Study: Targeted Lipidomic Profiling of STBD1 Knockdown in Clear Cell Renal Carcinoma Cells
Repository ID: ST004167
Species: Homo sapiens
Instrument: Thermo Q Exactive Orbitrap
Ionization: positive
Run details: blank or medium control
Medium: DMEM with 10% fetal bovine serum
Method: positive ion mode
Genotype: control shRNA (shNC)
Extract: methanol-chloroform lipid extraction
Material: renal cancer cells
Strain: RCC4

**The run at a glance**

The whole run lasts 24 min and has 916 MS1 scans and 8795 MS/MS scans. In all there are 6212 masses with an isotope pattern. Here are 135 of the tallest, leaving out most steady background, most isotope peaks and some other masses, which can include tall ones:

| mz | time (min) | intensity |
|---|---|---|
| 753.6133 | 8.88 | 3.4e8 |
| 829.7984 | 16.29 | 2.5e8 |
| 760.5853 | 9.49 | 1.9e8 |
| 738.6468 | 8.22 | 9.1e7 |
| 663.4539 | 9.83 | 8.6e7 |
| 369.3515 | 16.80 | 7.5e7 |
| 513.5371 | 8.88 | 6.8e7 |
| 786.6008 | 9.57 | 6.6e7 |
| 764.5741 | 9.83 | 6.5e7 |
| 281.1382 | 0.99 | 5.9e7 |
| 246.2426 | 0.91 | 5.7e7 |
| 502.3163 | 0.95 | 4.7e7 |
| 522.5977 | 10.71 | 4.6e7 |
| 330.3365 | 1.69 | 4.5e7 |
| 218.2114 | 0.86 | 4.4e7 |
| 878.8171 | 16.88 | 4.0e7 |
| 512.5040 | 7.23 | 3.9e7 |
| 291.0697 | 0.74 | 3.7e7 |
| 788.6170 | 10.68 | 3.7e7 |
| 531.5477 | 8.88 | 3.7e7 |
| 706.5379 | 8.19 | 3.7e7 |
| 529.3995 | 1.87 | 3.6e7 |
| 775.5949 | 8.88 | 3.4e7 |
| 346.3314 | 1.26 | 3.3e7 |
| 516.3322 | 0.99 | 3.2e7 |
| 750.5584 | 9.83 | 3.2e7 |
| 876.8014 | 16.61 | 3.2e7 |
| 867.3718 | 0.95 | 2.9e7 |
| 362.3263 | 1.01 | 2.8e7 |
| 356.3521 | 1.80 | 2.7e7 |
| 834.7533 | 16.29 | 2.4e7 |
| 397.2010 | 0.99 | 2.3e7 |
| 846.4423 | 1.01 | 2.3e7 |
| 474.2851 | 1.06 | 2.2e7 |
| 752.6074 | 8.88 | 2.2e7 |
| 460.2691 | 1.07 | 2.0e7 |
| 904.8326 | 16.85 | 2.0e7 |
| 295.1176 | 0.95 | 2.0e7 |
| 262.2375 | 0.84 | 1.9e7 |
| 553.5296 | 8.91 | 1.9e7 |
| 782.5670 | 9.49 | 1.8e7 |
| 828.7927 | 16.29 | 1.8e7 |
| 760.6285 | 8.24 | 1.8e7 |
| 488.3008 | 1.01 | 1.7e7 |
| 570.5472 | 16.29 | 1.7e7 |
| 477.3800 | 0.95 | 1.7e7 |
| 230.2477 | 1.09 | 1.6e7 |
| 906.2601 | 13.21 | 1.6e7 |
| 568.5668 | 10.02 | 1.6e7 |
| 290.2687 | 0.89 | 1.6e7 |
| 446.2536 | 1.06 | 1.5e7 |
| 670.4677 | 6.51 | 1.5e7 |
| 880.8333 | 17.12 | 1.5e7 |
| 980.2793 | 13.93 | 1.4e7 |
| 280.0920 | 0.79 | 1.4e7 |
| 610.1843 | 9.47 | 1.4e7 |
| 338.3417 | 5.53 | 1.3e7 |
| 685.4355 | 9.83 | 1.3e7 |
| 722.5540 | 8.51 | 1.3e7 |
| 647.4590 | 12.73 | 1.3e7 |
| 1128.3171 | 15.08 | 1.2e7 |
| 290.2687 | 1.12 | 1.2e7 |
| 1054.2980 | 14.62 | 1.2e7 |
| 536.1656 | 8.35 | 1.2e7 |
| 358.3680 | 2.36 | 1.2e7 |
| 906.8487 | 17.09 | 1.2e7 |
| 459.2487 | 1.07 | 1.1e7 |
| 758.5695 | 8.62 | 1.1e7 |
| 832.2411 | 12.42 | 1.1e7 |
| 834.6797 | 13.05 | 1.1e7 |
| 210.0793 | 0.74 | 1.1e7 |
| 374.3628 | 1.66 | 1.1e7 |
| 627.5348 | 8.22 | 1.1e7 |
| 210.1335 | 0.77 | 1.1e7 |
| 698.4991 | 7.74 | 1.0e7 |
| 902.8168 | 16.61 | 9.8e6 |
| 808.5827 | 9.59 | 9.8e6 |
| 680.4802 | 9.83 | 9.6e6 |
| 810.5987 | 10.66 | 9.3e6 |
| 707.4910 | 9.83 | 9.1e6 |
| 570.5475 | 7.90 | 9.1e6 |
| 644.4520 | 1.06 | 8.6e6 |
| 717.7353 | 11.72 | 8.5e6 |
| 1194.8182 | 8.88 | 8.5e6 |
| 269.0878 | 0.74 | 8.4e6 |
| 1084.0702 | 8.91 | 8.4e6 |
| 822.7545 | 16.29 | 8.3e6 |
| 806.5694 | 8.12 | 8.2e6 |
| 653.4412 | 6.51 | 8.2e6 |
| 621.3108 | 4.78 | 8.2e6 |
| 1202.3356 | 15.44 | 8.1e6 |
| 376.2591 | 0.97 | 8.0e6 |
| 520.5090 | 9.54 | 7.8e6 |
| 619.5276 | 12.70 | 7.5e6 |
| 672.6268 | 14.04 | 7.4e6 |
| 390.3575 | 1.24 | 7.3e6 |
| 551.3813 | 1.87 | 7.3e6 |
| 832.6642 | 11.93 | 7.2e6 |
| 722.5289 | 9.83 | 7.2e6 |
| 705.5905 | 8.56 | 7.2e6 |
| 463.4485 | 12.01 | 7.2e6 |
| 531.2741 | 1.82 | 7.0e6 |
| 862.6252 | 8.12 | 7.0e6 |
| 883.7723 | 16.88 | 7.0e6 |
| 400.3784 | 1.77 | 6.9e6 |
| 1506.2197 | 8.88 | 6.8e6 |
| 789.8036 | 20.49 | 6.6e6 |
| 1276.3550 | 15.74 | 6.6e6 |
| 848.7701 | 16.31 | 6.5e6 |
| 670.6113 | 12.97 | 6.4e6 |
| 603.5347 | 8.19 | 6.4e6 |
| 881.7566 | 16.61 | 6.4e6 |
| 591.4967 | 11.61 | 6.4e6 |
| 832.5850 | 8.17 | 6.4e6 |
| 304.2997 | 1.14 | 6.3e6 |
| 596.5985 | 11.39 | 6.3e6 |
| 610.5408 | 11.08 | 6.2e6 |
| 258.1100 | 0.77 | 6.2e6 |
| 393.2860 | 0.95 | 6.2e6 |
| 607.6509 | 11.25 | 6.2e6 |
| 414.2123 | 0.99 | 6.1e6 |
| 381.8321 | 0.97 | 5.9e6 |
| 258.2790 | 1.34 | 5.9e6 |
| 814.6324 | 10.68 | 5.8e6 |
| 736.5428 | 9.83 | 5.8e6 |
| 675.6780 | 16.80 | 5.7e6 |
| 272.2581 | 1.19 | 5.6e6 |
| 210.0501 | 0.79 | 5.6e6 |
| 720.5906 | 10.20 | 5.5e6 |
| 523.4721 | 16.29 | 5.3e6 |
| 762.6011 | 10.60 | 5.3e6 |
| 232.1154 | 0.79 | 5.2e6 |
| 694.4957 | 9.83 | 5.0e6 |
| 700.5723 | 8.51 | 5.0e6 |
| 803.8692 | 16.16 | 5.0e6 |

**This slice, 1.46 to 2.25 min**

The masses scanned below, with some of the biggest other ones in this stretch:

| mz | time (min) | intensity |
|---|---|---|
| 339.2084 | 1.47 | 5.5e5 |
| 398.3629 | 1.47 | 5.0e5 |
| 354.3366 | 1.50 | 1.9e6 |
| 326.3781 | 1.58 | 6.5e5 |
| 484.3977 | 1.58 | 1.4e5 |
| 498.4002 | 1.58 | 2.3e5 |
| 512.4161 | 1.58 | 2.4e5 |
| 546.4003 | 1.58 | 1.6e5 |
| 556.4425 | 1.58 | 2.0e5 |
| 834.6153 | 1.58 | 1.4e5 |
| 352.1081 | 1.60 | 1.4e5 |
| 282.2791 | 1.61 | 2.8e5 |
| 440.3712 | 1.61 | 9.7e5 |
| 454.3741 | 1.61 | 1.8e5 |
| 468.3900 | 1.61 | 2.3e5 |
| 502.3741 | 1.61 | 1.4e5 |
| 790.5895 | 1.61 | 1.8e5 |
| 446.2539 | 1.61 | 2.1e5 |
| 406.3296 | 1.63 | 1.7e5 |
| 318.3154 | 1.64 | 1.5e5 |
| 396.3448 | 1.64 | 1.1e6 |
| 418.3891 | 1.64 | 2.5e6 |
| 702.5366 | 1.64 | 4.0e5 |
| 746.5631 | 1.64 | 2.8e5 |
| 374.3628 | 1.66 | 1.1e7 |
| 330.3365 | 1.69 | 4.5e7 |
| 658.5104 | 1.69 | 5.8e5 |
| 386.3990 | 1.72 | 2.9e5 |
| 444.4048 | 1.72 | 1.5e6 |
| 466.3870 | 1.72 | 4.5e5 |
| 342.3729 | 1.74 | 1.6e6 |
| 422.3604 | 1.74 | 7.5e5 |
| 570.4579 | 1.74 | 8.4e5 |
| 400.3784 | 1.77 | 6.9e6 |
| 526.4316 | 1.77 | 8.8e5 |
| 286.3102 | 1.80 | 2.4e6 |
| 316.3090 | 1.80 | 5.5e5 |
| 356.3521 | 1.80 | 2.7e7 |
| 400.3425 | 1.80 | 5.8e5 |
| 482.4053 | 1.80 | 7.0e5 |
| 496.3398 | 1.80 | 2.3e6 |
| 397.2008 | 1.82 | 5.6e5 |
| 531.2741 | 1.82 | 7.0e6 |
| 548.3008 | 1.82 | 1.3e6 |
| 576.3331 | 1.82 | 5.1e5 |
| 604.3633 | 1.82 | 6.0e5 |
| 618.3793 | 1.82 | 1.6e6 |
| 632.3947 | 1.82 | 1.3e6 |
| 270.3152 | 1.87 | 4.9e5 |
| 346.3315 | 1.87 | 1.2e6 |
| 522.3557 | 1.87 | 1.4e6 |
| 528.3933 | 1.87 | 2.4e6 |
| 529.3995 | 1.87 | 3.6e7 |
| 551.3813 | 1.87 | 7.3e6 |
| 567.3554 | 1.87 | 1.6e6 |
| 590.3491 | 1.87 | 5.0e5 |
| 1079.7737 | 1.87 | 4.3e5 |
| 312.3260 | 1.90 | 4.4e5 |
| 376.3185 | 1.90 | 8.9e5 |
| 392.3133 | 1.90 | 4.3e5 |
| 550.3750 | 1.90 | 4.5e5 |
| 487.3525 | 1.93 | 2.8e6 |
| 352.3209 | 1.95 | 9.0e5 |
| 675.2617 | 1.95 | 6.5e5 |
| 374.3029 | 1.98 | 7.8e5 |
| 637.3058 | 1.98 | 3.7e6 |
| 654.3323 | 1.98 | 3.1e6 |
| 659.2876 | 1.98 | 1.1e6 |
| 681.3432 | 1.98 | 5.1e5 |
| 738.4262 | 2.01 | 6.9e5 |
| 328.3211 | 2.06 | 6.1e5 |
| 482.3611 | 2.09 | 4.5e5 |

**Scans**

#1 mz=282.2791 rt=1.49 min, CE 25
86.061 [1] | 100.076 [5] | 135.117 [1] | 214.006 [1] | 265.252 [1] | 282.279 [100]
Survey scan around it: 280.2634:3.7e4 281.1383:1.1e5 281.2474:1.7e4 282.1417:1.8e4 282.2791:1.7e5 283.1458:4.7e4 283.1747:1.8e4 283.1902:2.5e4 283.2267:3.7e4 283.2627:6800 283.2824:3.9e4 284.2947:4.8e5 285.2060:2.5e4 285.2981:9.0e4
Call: The ion is C18H36NO+. May be an in-source fragment.
Assigned peaks:
  282.279 precursor
  135.117 C10H15+
  100.076 C5H10NO+
  86.061 C4H8NO+

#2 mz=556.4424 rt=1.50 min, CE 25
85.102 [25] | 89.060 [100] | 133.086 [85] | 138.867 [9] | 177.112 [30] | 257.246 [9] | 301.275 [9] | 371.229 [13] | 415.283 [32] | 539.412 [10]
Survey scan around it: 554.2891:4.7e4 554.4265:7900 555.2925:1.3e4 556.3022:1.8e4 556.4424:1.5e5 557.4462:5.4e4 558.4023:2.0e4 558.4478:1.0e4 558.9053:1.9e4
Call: [M+NH4]+ of C28H58O9; a weak lead is Octaethylene glycol monododecyl ether, CCCCCCCCCCCCOCCOCCOCCOCCOCCOCCOCCOCCO or something close to it. Likely class: Organooxygen compounds.
Assigned peaks:
  371.229 C16H35O9+
  301.275 C18H37O3+
  177.112 C8H17O4+
  133.086 C6H13O3+
  89.060 C4H9O2+
  85.102 C6H13+

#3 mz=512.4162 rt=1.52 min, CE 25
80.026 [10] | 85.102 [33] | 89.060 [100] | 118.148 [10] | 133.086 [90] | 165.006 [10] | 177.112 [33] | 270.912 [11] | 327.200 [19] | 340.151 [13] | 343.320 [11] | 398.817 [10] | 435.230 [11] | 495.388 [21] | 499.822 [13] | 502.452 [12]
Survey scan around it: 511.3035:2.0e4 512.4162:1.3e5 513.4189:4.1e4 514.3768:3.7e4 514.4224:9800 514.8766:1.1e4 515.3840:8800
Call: Likely formula C26H54O8 ([M+NH4]+, ion C26H58NO8+). Likely class: Organooxygen compounds.
Assigned peaks:
  177.112 C8H17O4+
  133.086 C6H13O3+
  89.060 C4H9O2+
  85.102 C6H13+
  80.026 C5H4O+•

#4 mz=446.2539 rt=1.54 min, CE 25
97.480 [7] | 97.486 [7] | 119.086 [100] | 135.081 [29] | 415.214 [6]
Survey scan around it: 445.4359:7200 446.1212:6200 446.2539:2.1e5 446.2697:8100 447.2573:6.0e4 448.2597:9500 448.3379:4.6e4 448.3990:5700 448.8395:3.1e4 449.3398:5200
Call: Likely formula C25H32O6 ([M+NH4]+, ion C25H36NO6+).
Assigned peaks:
  415.214 C24H31O6+ (CH5N lost)
  135.081 C9H11O+
  119.086 C9H11+
Ranked candidates for C25H32O6 [M+NH4]+:
  Cc1ccc(C2OC(C(O)CO)C3OC(c4ccc(C)c(C)c4)OC(C)C3O2)cc1C, p=0.13
  Cc1ccc(C2OC3COC(c4ccc(C(C)C)cc4)OC3C(C(O)CO)O2)cc1C, p=0.09
  Cc1ccc(C2OCC3OC(c4ccc(C(C)C)cc4)OC(C(O)CO)C3O2)cc1C, p=0.05
  something else, p=0.73

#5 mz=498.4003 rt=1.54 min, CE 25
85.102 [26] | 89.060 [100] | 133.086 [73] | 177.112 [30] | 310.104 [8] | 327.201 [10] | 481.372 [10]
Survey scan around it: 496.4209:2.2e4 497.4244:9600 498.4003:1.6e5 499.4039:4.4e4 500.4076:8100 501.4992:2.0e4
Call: [M+NH4]+ of C25H52O8; a weak lead is CCCCCCCCCCCOCCOCCOCCOCCOCCOCCOCCO or something close to it. Likely class: Organooxygen compounds.
Assigned peaks:
  177.112 C8H17O4+
  133.086 C6H13O3+
  89.060 C4H9O2+
  85.102 C6H13+

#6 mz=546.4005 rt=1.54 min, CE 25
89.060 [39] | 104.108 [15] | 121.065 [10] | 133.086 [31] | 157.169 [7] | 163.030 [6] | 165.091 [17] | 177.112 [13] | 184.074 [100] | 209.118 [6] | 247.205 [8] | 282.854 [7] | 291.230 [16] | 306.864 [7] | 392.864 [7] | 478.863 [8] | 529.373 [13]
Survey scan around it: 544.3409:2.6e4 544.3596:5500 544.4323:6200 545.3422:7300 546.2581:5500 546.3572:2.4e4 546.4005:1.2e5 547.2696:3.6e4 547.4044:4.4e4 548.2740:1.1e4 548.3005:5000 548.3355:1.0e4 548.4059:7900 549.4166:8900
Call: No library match. No formula scored well. Fragments with one fitting formula: 133.086 C6H13O3+, 121.065 C8H9O+, 104.108 C5H14NO+, 89.060 C4H9O2+.

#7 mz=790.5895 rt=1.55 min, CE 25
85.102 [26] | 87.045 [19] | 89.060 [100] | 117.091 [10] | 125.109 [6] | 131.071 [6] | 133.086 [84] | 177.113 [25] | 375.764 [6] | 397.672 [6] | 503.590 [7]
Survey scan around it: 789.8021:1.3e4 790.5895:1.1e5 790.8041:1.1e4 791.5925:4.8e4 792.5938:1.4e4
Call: Likely formula C39H80O14 ([M+NH4]+, ion C39H84NO14+).
Assigned peaks:
  177.113 C8H17O4+
  133.086 C6H13O3+
  131.071 C6H11O3+
  117.091 C6H13O2+
  89.060 C4H9O2+
  87.045 C4H7O2+
  85.102 C6H13+
Ranked candidates for C39H80O14 [M+NH4]+:
  CCCCCCCCCCCCCOCCOCCOCCOCCOCCOCCOCCOCCOCCOCCOCCOCCOCCO, p=0.45
  CC(C)CCCCCCCCCCOCCOCCOCCOCCOCCOCCOCCOCCOCCOCCOCCOCCOCCO, p=0.05
  something else, p=0.50

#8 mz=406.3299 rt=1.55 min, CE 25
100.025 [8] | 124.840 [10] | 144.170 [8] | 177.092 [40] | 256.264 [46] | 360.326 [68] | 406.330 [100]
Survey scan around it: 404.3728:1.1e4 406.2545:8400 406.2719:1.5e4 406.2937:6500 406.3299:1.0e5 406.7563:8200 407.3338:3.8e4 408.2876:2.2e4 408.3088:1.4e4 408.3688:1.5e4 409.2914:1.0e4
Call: Best ion formula, uncertain: C23H45NNaO3+. A better scan would help confirm this.

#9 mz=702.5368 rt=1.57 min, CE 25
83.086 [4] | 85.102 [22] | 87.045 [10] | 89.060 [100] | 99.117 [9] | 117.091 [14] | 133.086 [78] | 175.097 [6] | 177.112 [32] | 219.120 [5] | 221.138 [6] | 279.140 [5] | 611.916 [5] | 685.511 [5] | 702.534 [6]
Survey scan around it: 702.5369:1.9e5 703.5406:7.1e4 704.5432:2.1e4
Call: Likely formula C35H72O12 ([M+NH4]+, ion C35H76NO12+).
Assigned peaks:
  702.534 precursor
  685.511 C35H73O12+ (NH3 lost)
  279.140 C19H19O2+
  177.112 C8H17O4+
  175.097 C8H15O4+
  133.086 C6H13O3+
  117.091 C6H13O2+
  99.117 C7H15+
  89.060 C4H9O2+
  87.045 C4H7O2+
  85.102 C6H13+
  83.086 C6H11+
Ranked candidates for C35H72O12 [M+NH4]+:
  CCCCCCCCCCCCCOCCOCCOCCOCCOCCOCCOCCOCCOCCOCCOCCO, p=0.47
  CC(C)CCCCCCCCCCOCCOCCOCCOCCOCCOCCOCCOCCOCCOCCOCCO, p=0.04
  something else, p=0.49

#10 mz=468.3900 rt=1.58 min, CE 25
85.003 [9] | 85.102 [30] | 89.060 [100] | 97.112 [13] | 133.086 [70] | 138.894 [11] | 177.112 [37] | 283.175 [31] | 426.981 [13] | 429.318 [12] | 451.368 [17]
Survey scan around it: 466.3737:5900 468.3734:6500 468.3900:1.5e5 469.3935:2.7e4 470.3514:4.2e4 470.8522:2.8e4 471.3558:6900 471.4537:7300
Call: Likely formula C24H50O7 ([M+NH4]+, ion C24H54NO7+). Likely class: Organooxygen compounds.
Assigned peaks:
  85.102 C6H13+
Ranked candidates for C24H50O7 [M+NH4]+:
  Hexaethylene glycol monododecyl ether, CCCCCCCCCCCCOCCOCCOCCOCCOCCOCCO, p=0.32
  CCCCCCCCCCC(C)OCCOCCOCCOCCOCCOCCO (in silico), p=0.05
  something else, p=0.63

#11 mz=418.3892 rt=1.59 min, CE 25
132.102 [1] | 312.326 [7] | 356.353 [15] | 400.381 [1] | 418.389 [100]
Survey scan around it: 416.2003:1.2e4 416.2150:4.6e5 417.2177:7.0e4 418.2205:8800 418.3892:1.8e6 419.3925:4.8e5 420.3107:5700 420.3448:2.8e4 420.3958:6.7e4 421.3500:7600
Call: The ion is C24H52NO4+.

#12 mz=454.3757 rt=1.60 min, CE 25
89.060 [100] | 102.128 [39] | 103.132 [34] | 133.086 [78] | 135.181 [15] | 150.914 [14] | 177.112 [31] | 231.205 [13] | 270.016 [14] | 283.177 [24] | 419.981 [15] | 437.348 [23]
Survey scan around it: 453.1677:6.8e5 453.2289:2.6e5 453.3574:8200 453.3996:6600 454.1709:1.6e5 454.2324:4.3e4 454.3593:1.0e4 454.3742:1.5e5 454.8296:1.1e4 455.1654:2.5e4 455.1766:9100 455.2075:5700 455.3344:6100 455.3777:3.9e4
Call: The ion is C23H52NO7+. Likely class: Organooxygen compounds. A better scan would help confirm this. The spectrum may be mixed.
Assigned peaks:
  283.177 C12H27O7+
  133.086 C6H13O3+
  89.060 C4H9O2+

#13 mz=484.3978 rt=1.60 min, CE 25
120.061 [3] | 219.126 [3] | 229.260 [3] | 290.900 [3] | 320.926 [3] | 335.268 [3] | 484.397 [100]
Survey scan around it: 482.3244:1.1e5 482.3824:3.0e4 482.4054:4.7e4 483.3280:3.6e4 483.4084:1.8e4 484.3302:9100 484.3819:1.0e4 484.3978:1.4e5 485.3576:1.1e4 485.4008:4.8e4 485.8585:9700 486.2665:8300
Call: Best ion formula, uncertain: C26H55NNaO5+. This ion alone may not settle the call.

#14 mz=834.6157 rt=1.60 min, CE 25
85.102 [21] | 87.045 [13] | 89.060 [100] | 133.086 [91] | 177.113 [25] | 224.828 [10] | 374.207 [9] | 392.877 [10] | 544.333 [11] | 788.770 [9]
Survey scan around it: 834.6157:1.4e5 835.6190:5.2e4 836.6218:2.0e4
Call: [M+NH4]+ of C41H84O15; a weak lead is CCCCCCCCCCCCCOCCOCCOCCOCCOCCOCCOCCOCCOCCOCCOCCOCCOCCOCCO or something close to it. Likely class: Organooxygen compounds.
Assigned peaks:
  177.113 C8H17O4+
  133.086 C6H13O3+
  89.060 C4H9O2+
  87.045 C4H7O2+
  85.102 C6H13+
Ranked candidates for C41H84O15 [M+NH4]+:
  CCCCCCCCCCCCCOCCOCCOCCOCCOCCOCCOCCOCCOCCOCCOCCOCCOCCOCCO, p=0.37
  CC(C)CCCCCCCCCCOCCOCCOCCOCCOCCOCCOCCOCCOCCOCCOCCOCCOCCOCCO, p=0.05
  something else, p=0.58

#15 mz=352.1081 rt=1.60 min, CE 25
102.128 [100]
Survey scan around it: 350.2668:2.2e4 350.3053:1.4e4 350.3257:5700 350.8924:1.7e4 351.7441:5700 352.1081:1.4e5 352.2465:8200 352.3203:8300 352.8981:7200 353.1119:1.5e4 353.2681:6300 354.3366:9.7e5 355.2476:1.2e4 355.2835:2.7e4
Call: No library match. No formula scored well. Fragments with one fitting formula: 102.128 C6H16N+.

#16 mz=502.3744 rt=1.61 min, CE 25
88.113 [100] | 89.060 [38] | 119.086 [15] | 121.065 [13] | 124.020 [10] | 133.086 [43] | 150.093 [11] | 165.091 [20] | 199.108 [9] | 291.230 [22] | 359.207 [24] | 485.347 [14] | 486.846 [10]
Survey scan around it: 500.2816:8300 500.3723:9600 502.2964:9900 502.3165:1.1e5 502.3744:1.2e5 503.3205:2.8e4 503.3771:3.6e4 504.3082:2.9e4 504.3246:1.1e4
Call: The ion is C27H52NO7+.
Assigned peaks:
  359.207 C18H31O7+
  165.091 C10H13O2+
  150.093 C9H12NO+
  121.065 C8H9O+
  119.086 C9H11+

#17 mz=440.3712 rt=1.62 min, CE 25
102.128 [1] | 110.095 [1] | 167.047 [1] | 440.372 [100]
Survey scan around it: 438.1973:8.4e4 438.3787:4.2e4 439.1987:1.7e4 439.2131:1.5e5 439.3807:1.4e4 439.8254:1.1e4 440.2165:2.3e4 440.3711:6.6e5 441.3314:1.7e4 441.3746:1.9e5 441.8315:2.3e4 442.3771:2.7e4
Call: [M+Na]+ of C24H51NO4; a weak lead is CCCCCCCCCCCCCCCCN(CCOCCO)CCOCCO or something close to it. This ion alone may not settle the call.
Assigned peaks:
  440.372 precursor
  110.095 C5H13NNa+
  102.128 C6H16N+

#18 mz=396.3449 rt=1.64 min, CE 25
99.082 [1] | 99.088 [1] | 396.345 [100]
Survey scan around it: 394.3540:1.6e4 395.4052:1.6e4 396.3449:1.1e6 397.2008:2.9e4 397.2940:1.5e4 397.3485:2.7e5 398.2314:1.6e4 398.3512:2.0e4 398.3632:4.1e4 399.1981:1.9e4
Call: The ion is C22H47NNaO3+. This ion alone may not settle the call.

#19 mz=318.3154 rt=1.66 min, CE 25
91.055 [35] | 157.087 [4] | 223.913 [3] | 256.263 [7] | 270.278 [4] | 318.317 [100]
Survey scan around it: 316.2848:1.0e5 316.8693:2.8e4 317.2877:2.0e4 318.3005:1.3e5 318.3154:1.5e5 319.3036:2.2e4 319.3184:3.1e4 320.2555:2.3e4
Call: The ion is C22H40N+.
Assigned peaks:
  318.317 precursor
  91.055 C7H7+

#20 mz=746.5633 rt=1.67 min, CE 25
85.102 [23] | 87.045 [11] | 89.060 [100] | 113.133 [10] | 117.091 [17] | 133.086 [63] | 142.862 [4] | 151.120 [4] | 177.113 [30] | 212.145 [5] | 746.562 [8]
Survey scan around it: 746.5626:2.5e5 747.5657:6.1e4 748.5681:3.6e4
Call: Likely formula C37H76O13 ([M+NH4]+, ion C37H80NO13+).
Assigned peaks:
  746.562 precursor
  212.145 C15H18N+
  177.113 C8H17O4+
  133.086 C6H13O3+
  117.091 C6H13O2+
  113.133 C8H17+
  89.060 C4H9O2+
  87.045 C4H7O2+
  85.102 C6H13+
Ranked candidates for C37H76O13 [M+NH4]+:
  CCCCCCCCCCCCCOCCOCCOCCOCCOCCOCCOCCOCCOCCOCCOCCOCCO, p=0.37
  CC(C)CCCCCCCCCCOCCOCCOCCOCCOCCOCCOCCOCCOCCOCCOCCOCCO, p=0.04
  something else, p=0.59

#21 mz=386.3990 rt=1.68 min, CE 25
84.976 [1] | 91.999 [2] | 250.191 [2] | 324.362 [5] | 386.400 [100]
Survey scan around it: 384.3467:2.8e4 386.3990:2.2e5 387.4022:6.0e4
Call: Best ion formula, uncertain: C24H52NO2+. A better scan would help confirm this.

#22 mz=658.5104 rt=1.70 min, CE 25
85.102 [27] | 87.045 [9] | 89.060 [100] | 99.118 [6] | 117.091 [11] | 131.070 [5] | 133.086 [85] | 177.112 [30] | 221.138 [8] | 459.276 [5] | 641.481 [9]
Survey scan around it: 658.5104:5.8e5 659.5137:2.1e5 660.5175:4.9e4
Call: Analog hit: Polidocanol | CCCCCCCCCCCCOCCOCCOCCOCCOCCOCCOCCOCCOCCO | [M+NH4]+ | delta +58.0419 | +C3H6O. Likely C33H68O11, observed as [M+NH4]+. The formula is firmer than the structure.
Assigned peaks:
  177.112 C8H17O4+
  133.086 C6H13O3+
  131.070 C6H11O3+
  117.091 C6H13O2+
  99.118 C7H15+
  89.060 C4H9O2+
  87.045 C4H7O2+
  85.102 C6H13+

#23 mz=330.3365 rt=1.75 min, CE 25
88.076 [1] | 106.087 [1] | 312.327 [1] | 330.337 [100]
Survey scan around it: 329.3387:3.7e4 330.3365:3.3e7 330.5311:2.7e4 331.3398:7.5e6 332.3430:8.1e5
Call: The ion is C20H44NO2+.
Assigned peaks:
  330.337 precursor
  312.327 C20H42NO+ (H2O lost)

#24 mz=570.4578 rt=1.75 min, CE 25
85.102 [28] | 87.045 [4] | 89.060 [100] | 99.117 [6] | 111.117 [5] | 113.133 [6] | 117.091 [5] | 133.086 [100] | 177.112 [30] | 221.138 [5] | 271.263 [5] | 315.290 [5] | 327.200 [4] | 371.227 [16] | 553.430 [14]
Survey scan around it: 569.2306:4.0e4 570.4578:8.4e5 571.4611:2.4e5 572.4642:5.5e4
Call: Likely formula C29H60O9 ([M+NH4]+, ion C29H64NO9+). Likely class: Organooxygen compounds.
Assigned peaks:
  177.112 C8H17O4+
  133.086 C6H13O3+
  117.091 C6H13O2+
  113.133 C8H17+
  111.117 C8H15+
  99.117 C7H15+
  89.060 C4H9O2+
  87.045 C4H7O2+
  85.102 C6H13+
Ranked candidates for C29H60O9 [M+NH4]+:
  CCCCCCCCCCCC(C)OCCOCCOCCOCCOCCOCCOCCOCCO, p=0.26
  CCCCCCCCCCCCCOCCOCCOCCOCCOCCOCCOCCOCCO, p=0.14
  CCCCCCCCCCC(CC)OCCOCCOCCOCCOCCOCCOCCOCCO (in silico), p=0.04
  CCCCCCC(CCCCCC)OCCOCCOCCOCCOCCOCCOCCOCCO (in silico), p=0.03
  something else, p=0.53

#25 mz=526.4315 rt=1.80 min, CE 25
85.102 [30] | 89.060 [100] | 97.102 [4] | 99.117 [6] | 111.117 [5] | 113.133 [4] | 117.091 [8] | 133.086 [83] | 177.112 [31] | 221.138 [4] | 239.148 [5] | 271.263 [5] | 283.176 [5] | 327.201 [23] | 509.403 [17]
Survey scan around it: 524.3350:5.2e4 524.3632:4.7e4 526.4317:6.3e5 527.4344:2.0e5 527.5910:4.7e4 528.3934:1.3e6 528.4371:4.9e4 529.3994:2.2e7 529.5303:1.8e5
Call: Likely formula C27H56O8 ([M+NH4]+, ion C27H60NO8+). Likely class: Organooxygen compounds.
Assigned peaks:
  283.176 C12H27O7+
  117.091 C6H13O2+
  113.133 C8H17+
  111.117 C8H15+
  99.117 C7H15+
  97.102 C7H13+
  85.102 C6H13+
Ranked candidates for C27H56O8 [M+NH4]+:
  CCCCCCCCCCCCCOCCOCCOCCOCCOCCOCCOCCO, p=0.19
  CCCCCCCCCCCC(C)OCCOCCOCCOCCOCCOCCOCCO (in silico), p=0.10
  something else, p=0.71

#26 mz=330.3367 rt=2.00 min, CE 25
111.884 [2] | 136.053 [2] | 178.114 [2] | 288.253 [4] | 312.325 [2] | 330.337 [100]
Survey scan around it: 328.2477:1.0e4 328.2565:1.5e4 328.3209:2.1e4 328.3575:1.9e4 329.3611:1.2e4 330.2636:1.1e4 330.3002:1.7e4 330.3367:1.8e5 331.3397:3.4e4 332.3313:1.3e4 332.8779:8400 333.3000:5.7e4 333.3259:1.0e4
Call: Best ion formula, uncertain: C20H44NO2+. A better scan would help confirm this.

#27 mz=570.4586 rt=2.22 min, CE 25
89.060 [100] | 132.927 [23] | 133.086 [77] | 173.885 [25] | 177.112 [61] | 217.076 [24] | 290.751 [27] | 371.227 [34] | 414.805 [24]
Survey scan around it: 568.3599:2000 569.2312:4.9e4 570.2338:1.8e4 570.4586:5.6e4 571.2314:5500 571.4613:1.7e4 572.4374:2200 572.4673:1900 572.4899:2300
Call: Likely formula C29H60O9 ([M+NH4]+, ion C29H64NO9+). A better scan would help confirm this.
Assigned peaks:
  177.112 C8H17O4+
  133.086 C6H13O3+
  89.060 C4H9O2+

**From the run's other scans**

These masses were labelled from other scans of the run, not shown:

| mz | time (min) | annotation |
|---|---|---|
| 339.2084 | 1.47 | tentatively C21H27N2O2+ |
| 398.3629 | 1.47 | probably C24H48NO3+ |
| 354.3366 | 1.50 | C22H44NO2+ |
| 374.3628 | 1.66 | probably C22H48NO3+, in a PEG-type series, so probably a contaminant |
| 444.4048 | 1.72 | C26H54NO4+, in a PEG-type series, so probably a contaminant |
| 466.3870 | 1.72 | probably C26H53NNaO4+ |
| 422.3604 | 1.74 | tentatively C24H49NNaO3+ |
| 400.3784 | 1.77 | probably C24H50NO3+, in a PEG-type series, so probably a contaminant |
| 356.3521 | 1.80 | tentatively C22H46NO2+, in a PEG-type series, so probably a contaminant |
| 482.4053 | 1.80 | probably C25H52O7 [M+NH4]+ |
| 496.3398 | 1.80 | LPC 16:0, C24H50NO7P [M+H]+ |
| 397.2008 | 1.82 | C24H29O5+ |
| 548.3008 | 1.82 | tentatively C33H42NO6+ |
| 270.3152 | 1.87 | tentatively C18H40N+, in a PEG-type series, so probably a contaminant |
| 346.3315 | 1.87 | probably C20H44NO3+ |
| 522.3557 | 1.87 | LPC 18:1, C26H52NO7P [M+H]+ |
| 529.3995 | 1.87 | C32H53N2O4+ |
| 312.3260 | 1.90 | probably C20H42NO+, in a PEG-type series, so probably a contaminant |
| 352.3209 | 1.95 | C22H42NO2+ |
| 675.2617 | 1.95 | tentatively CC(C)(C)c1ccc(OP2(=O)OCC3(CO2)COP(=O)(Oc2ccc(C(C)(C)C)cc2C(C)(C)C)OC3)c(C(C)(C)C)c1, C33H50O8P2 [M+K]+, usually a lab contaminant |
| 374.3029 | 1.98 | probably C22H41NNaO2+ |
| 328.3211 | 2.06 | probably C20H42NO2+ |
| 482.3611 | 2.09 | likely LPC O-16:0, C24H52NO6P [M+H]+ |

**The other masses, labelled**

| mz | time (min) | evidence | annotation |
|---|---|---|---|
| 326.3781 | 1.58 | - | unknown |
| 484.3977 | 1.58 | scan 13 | tentatively C26H55NNaO5+ |
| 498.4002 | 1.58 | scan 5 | tentatively CCCCCCCCCCCOCCOCCOCCOCCOCCOCCOCCO or an isomer, C25H52O8 [M+NH4]+, usually a lab contaminant |
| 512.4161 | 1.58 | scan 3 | probably C26H54O8 [M+NH4]+ |
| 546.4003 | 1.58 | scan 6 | unknown |
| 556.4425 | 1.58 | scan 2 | tentatively Octaethylene glycol monododecyl ether or an isomer, C28H58O9 [M+NH4]+, usually a lab contaminant |
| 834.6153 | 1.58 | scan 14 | tentatively CCCCCCCCCCCCCOCCOCCOCCOCCOCCOCCOCCOCCOCCOCCOCCOCCOCCOCCO or an isomer, C41H84O15 [M+NH4]+, usually a lab contaminant |
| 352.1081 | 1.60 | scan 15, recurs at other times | unknown (perhaps background, or a peak's tail) |
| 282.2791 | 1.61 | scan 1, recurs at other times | C18H36NO+ (perhaps background, or a peak's tail) |
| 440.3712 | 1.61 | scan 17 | tentatively CCCCCCCCCCCCCCCCN(CCOCCO)CCOCCO or an isomer, C24H51NO4 [M+Na]+, usually a lab contaminant |
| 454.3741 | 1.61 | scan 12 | probably C23H52NO7+ (the spectrum may be mixed) |
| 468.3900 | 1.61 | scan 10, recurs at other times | probably C24H50O7 [M+NH4]+ (perhaps background, or a peak's tail) |
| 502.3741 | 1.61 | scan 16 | C27H52NO7+ |
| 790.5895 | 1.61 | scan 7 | probably C39H80O14 [M+NH4]+ |
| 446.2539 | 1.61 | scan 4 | probably C25H32O6 [M+NH4]+ |
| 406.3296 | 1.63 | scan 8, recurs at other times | tentatively C23H45NNaO3+ (perhaps background, or a peak's tail) |
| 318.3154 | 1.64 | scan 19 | C22H40N+ |
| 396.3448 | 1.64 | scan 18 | probably C22H47NNaO3+ |
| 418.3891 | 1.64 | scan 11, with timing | probably [M+H]+ of the molecule that gives 440.3712 (tentatively CCCCCCCCCCCCCCCCN(CCOCCO)CCOCCO or an isomer), usually a lab contaminant |
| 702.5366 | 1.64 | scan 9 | probably C35H72O12 [M+NH4]+ |
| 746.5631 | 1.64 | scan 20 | probably C37H76O13 [M+NH4]+ |
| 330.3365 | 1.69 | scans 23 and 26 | C20H44NO2+, in a PEG-type series, so probably a contaminant |
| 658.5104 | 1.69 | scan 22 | probably C33H68O11 [M+NH4]+ |
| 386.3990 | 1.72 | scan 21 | tentatively C24H52NO2+ |
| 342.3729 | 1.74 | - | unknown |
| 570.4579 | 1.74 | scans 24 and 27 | probably C29H60O9 [M+NH4]+ |
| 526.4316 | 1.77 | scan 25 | probably C27H56O8 [M+NH4]+ |
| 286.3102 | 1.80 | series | probably an ethoxylated polymer, in a series 44.026 Da apart in neutral mass |
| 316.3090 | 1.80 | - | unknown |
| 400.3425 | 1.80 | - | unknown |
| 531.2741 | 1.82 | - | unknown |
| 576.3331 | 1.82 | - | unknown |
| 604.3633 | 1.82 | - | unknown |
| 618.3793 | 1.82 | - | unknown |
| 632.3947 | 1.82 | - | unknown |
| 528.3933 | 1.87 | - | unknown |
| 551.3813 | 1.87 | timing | probably [M+Na]+ of the molecule that gives 529.3995 (C32H52N2O4) |
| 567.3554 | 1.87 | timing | probably [M+K]+ of the molecule that gives 529.3995 (C32H52N2O4) |
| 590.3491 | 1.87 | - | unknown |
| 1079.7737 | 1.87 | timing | probably [2M+Na]+ of the molecule that gives 529.3995 (C32H52N2O4) |
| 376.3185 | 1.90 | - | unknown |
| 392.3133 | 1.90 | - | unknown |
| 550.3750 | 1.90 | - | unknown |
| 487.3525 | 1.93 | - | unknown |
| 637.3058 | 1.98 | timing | probably [M+H]+ of the molecule that gives 675.2617 (C33H50O8P2), usually a lab contaminant |
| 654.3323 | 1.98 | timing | probably [M+NH4]+ of the molecule that gives 675.2617 (C33H50O8P2), usually a lab contaminant |
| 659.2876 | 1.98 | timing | probably [M+Na]+ of the molecule that gives 675.2617 (C33H50O8P2), usually a lab contaminant |
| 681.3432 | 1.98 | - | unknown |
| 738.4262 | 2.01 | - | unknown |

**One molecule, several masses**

- At 1.61 min, 2 masses probably come from one molecule, tentatively CCCCCCCCCCCCCCCCN(CCOCCO)CCOCCO or an isomer (C24H51NO4), usually a lab contaminant: 440.3712 [M+Na]+ and 418.3891 [M+H]+.
- At 1.87 min, 4 masses probably come from one molecule, C32H52N2O4: 529.3995 [M+H]+, 551.3813 [M+Na]+, 567.3554 [M+K]+ and 1079.7737 [2M+Na]+.
- At 1.95 min, 4 masses probably come from one molecule, tentatively CC(C)(C)c1ccc(OP2(=O)OCC3(CO2)COP(=O)(Oc2ccc(C(C)(C)C)cc2C(C)(C)C)OC3)c(C(C)(C)C)c1 (C33H50O8P2), usually a lab contaminant: 675.2617 [M+K]+, 637.3058 [M+H]+, 659.2876 [M+Na]+ and 654.3323 [M+NH4]+.